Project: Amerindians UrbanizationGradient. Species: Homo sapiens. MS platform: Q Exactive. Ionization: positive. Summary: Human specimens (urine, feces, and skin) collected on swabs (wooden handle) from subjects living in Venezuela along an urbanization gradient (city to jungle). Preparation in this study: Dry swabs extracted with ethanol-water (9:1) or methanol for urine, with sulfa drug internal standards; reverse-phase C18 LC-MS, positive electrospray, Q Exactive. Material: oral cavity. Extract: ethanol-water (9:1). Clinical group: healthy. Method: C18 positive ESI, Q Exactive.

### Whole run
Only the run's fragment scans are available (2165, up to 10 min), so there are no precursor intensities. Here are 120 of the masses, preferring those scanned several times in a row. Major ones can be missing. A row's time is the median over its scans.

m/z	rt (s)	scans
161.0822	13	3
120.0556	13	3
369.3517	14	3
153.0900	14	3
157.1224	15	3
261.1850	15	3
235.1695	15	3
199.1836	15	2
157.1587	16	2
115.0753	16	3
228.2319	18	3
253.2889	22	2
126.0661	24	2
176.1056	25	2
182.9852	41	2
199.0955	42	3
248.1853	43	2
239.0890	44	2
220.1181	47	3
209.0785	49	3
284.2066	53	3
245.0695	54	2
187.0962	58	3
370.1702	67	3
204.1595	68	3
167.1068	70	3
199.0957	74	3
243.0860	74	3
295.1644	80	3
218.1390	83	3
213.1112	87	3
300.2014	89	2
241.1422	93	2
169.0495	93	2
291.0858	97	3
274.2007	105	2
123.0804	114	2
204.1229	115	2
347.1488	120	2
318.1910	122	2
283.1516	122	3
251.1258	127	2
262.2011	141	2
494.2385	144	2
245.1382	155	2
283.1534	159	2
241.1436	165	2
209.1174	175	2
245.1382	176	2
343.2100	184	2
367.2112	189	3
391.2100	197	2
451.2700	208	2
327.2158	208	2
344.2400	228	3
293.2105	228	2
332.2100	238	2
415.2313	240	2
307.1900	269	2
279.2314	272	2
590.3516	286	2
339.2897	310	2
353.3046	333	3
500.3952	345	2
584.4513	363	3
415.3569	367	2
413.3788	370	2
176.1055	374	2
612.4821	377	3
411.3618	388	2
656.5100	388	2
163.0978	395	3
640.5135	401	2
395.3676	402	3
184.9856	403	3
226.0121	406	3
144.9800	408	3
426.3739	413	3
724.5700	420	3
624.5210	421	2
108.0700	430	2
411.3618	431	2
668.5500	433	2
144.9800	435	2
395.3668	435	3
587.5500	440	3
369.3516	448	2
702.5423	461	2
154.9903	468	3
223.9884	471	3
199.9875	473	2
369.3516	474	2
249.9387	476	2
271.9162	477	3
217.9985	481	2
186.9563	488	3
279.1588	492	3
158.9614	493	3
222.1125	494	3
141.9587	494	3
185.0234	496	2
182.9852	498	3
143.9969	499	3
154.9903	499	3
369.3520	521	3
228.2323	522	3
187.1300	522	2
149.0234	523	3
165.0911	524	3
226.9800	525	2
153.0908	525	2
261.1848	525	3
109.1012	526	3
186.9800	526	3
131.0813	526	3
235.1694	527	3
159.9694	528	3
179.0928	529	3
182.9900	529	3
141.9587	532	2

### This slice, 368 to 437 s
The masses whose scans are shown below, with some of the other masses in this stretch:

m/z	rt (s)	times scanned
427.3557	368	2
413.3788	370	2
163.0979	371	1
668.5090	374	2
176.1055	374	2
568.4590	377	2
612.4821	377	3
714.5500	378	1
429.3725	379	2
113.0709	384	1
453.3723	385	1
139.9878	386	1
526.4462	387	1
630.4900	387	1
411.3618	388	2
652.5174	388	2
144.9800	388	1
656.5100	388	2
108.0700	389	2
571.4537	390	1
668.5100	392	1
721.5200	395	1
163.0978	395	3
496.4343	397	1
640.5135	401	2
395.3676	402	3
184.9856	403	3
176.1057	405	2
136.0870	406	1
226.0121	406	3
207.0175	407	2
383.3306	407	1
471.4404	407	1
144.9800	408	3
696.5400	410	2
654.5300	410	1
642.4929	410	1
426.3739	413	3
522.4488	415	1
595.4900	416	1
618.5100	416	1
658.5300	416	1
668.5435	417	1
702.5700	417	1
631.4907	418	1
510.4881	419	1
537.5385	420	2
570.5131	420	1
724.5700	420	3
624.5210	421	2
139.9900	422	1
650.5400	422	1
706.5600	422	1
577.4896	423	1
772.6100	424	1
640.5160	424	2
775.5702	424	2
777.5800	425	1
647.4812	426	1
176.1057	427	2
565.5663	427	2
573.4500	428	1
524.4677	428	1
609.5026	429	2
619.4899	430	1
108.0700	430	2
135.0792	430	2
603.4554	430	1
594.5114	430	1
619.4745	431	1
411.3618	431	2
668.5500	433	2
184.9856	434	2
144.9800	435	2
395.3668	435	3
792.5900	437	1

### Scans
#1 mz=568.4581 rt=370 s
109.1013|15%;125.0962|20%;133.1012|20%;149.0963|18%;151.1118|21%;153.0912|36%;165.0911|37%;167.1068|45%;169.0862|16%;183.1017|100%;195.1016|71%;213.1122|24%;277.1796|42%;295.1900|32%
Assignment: Assigned product ions: 277.1796 C17H25O3+, 195.1016 C11H15O3+, 183.1017 C10H15O3+, 167.1068 C10H15O2+, 165.0911 C10H13O2+, 153.0912 C9H13O2+. Likely formula C33H58O6 ([M+NH4]+, ion C33H62NO6+).

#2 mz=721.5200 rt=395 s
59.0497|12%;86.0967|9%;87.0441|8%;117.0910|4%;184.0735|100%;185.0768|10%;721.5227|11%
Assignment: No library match. No confident formula. Low-mass fragments fit 87.0441 C4H7O2+, 86.0967 C5H12N+, 59.0497 C3H7O+.

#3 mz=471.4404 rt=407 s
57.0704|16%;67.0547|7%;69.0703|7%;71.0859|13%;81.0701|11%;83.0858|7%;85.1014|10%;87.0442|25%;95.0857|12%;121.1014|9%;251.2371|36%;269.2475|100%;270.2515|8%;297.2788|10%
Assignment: Fragment formulas: 269.2475 C17H33O2+, 251.2371 C17H31O+, 95.0857 C7H11+, 87.0442 C4H7O2+, 71.0859 C5H11+, 57.0704 C4H9+. Level 4: C29H58O4 | [M+H]+.

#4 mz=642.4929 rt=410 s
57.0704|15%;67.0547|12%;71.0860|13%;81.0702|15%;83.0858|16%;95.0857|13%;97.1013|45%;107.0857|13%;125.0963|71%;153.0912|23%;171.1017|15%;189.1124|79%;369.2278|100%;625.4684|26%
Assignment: Likely formula C36H64O8 ([M+NH4]+, ion C36H68NO8+). This ion alone may not settle the call.

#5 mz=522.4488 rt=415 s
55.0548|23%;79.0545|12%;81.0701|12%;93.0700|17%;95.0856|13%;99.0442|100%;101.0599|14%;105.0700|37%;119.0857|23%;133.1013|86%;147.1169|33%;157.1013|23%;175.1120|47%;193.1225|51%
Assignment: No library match. No confident formula. Low-mass fragments fit 157.1013 C12H13+, 147.1169 C11H15+, 105.0700 C8H9+, 99.0442 C5H7O2+, 55.0548 C4H7+.

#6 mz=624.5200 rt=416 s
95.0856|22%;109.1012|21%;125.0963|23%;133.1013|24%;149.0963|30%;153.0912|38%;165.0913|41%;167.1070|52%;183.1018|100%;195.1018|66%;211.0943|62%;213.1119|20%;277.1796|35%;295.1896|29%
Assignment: Peaks explained: 277.1796 C17H25O3+, 195.1018 C11H15O3+, 183.1018 C10H15O3+, 167.1070 C10H15O2+, 165.0913 C10H13O2+, 153.0912 C9H13O2+. Best ion formula, uncertain: C37H70NO6+.

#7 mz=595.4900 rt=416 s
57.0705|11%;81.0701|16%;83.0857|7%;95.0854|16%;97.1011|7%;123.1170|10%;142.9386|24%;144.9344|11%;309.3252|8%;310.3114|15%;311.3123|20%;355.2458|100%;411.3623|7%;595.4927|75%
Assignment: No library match. No confident formula. Low-mass fragments fit 123.1170 C9H15+, 97.1011 C7H13+, 95.0854 C7H11+, 81.0701 C6H9+, 57.0705 C4H9+.

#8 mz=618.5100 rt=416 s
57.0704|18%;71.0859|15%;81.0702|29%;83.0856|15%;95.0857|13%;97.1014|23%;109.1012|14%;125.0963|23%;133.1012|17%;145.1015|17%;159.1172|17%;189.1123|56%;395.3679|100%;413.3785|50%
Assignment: Fragment formulas: 413.3785 C29H49O+, 395.3679 C29H47+, 189.1123 C9H17O4+. Likely formula C38H64O5 ([M+NH4]+, ion C38H68NO5+).

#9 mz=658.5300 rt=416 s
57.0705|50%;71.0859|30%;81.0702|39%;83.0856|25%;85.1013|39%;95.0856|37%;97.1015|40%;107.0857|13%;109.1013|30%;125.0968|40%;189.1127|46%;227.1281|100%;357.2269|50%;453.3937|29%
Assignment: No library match. No confident formula. Low-mass fragments fit 97.1015 C7H13+, 95.0856 C7H11+, 85.1013 C6H13+, 81.0702 C6H9+, 57.0705 C4H9+.

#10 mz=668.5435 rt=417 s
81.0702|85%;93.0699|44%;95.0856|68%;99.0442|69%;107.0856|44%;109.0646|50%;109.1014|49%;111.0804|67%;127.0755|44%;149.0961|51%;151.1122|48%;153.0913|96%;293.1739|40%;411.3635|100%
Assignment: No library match. Ranked ion formulas (unconfirmed): C39H74NO7+ 0.31. Low-mass fragments fit 149.0961 C10H13O+, 111.0804 C7H11O+, 99.0442 C5H7O2+, 95.0856 C7H11+, 81.0702 C6H9+.

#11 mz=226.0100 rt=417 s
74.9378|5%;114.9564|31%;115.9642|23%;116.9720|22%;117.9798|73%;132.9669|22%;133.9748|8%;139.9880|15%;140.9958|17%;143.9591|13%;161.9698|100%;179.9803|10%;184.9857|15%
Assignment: Likely inorganic or metal-containing ion.

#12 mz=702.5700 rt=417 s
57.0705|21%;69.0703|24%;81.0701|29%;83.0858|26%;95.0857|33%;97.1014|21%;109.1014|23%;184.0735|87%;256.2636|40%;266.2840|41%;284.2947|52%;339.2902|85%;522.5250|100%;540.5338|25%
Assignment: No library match. Ranked ion formulas (unconfirmed): C40H80NO6S+ 0.12. Low-mass fragments fit 109.1014 C8H13+, 95.0857 C7H11+, 83.0858 C6H11+, 81.0701 C6H9+, 69.0703 C5H9+.

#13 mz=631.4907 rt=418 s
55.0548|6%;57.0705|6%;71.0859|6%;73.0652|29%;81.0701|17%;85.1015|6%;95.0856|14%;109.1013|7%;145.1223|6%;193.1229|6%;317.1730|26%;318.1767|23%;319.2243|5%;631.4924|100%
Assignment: Fragment formulas: 317.1730 C17H26NaO4+, 95.0856 C7H11+, 81.0701 C6H9+, 73.0652 C4H9O+. Best ion formula, uncertain: C37H68NaO6+.

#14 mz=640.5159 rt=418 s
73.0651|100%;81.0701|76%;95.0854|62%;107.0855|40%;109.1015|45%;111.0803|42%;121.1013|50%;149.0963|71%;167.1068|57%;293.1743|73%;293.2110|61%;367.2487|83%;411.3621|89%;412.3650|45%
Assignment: Best ion formula, uncertain: C37H70NO7+. This ion alone may not settle the call.

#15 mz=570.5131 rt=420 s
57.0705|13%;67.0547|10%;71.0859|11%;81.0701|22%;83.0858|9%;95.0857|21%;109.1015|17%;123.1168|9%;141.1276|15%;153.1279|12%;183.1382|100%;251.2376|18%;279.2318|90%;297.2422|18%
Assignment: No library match. No confident formula. Low-mass fragments fit 141.1276 C9H17O+, 109.1015 C8H13+, 95.0857 C7H11+, 81.0701 C6H9+, 57.0705 C4H9+.

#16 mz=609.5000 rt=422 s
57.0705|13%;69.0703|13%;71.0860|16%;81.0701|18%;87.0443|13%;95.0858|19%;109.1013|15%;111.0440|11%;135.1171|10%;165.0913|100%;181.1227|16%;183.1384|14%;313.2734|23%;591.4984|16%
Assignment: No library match. Ranked ion formulas (unconfirmed): C37H70O4P+ 0.18; C39H65N2O3+ 0.18. Low-mass fragments fit 109.1013 C8H13+, 95.0858 C7H11+, 81.0701 C6H9+, 71.0860 C5H11+, 57.0705 C4H9+.

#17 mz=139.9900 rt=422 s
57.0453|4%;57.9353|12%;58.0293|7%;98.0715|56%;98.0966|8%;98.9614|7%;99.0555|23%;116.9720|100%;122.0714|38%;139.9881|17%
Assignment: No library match. No confident formula.

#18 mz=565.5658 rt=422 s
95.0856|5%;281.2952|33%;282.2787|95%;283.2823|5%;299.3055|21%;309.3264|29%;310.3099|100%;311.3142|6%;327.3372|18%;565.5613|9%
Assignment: Fragments: 310.3099 C20H40NO+, 282.2787 C18H36NO+. [M+H]+ of C36H72N2O2; probably N-[2-(hexadecanoylamino)ethyl]octadecanamide, CCCCCCCCCCCCCCCCCC(=O)NCCNC(=O)CCCCCCCCCCCCCCC or a near isomer.

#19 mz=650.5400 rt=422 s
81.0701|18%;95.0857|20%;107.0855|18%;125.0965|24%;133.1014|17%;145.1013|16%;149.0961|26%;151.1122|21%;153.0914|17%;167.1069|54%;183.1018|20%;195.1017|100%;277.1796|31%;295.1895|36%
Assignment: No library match. No confident formula. Low-mass fragments fit 151.1122 C10H15O+, 149.0961 C10H13O+, 107.0855 C8H11+, 95.0857 C7H11+, 81.0701 C6H9+.

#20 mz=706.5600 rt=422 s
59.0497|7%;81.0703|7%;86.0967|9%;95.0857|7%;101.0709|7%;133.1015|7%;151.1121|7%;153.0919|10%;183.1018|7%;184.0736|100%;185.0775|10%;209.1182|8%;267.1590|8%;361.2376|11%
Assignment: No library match. No confident formula. Low-mass fragments fit 151.1121 C10H15O+, 95.0857 C7H11+, 86.0967 C5H12N+, 81.0703 C6H9+, 59.0497 C3H7O+.

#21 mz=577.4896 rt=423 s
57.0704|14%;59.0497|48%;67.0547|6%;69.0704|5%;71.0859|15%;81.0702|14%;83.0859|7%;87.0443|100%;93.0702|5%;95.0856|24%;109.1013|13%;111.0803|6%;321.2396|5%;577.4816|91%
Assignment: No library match. No confident formula. Low-mass fragments fit 95.0856 C7H11+, 87.0443 C4H7O2+, 81.0702 C6H9+, 71.0859 C5H11+, 59.0497 C3H7O+.

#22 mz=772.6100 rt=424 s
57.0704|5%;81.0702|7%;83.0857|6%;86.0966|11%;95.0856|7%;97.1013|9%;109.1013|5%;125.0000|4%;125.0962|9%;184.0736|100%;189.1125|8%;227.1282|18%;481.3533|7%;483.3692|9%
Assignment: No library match. No confident formula. Low-mass fragments fit 97.1013 C7H13+, 95.0856 C7H11+, 86.0966 C5H12N+, 83.0857 C6H11+, 81.0702 C6H9+.

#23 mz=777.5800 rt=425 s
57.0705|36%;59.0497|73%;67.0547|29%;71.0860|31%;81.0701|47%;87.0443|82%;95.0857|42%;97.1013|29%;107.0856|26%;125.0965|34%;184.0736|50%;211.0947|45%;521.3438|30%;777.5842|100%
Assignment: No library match. No confident formula. Low-mass fragments fit 95.0857 C7H11+, 87.0443 C4H7O2+, 81.0701 C6H9+, 59.0497 C3H7O+, 57.0705 C4H9+.

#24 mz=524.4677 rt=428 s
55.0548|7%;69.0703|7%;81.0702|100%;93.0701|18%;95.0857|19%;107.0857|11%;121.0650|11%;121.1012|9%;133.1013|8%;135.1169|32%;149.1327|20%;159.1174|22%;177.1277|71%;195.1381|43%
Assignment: Fragments: 195.1381 C12H19O2+, 177.1277 C12H17O+, 81.0702 C6H9+. The ion is best explained as C32H62NO4+.

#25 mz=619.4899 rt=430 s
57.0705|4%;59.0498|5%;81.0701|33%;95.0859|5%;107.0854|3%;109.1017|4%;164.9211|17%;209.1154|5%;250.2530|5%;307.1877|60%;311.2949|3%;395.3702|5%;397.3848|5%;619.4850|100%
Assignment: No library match. No confident formula. Low-mass fragments fit 109.1017 C8H13+, 95.0859 C7H11+, 81.0701 C6H9+, 59.0498 C3H7O+, 57.0705 C4H9+.

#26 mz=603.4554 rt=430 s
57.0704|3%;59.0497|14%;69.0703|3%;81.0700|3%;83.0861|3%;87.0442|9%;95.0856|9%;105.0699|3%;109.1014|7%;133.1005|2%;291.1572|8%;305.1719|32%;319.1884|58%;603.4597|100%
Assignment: Peaks explained: 319.1884 C17H28NaO4+, 305.1719 C16H26NaO4+, 59.0497 C3H7O+. Likely formula C35H64O6 ([M+Na]+, ion C35H64NaO6+).

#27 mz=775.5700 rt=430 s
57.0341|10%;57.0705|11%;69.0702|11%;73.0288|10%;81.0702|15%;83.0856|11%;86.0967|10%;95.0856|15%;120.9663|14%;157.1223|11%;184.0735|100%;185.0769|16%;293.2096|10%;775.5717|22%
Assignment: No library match. No confident formula. Low-mass fragments fit 157.1223 C9H17O2+, 95.0856 C7H11+, 83.0856 C6H11+, 81.0702 C6H9+, 57.0705 C4H9+.

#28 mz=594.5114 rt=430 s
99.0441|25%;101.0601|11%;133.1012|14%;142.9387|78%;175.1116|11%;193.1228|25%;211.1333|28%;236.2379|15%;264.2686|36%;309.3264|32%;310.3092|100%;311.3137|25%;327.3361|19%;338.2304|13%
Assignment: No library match. No confident formula. Low-mass fragments fit 101.0601 C5H9O2+, 99.0441 C5H7O2+.

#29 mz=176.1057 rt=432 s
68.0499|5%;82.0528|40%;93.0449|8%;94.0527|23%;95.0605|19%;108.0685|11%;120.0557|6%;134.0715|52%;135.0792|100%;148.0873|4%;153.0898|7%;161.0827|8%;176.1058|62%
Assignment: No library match. No confident formula. Low-mass fragments fit 134.0715 C7H8N3+, 120.0557 C6H6N3+.

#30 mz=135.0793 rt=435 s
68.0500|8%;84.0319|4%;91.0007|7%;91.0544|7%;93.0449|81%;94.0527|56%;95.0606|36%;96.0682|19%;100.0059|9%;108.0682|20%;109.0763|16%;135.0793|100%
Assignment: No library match. No confident formula. Mass differences fit HCN to 108.0682. Low-mass fragments fit 95.0606 C5H7N2+, 93.0449 C5H5N2+, 91.0544 C7H7+, 68.0500 C4H6N+.

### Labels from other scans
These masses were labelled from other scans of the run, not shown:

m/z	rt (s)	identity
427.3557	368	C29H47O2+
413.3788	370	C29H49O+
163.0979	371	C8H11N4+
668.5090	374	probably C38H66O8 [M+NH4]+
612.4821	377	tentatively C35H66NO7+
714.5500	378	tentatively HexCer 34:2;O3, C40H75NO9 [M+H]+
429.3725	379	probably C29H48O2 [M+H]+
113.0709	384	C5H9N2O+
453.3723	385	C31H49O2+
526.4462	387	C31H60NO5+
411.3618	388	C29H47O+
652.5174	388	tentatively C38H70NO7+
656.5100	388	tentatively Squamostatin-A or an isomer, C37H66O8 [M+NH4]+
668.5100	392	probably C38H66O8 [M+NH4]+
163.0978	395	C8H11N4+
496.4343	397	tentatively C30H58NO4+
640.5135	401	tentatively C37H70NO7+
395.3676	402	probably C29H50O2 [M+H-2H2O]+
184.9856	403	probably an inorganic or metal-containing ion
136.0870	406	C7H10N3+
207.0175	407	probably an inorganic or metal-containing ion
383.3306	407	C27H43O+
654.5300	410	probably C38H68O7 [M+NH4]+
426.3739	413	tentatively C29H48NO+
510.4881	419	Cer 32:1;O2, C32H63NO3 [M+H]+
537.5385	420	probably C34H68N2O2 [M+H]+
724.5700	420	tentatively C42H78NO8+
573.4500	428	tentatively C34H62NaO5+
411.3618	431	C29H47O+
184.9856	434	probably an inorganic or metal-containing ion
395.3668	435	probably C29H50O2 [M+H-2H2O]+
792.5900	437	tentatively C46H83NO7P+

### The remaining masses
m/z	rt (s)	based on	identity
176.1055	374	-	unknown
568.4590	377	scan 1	probably C33H58O6 [M+NH4]+
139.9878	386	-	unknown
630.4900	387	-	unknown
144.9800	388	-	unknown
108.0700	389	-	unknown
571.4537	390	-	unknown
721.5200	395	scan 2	unknown
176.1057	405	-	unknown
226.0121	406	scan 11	probably an inorganic or metal-containing ion
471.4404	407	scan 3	probably C29H58O4 [M+H]+
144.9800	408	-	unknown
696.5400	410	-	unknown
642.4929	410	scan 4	probably C36H64O8 [M+NH4]+
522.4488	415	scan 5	unknown
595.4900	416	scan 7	unknown
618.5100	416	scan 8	probably C38H64O5 [M+NH4]+
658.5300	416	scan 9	unknown
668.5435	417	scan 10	unknown
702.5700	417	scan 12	unknown
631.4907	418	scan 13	tentatively C37H68NaO6+
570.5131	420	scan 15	unknown
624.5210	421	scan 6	tentatively C37H70NO6+
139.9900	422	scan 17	unknown
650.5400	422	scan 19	unknown
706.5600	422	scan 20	unknown
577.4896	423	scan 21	unknown
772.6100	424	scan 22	unknown
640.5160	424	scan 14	tentatively C37H70NO7+
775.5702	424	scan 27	unknown
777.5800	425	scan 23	unknown
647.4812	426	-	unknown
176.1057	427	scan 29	unknown
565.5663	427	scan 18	likely N-[2-(hexadecanoylamino)ethyl]octadecanamide or an isomer, C36H72N2O2 [M+H]+, usually a lab contaminant
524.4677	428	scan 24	C32H62NO4+
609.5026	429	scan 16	unknown
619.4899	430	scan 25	unknown
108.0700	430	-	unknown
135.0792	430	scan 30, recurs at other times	unknown (perhaps background, or a peak's tail)
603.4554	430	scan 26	probably C35H64O6 [M+Na]+
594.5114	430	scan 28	unknown
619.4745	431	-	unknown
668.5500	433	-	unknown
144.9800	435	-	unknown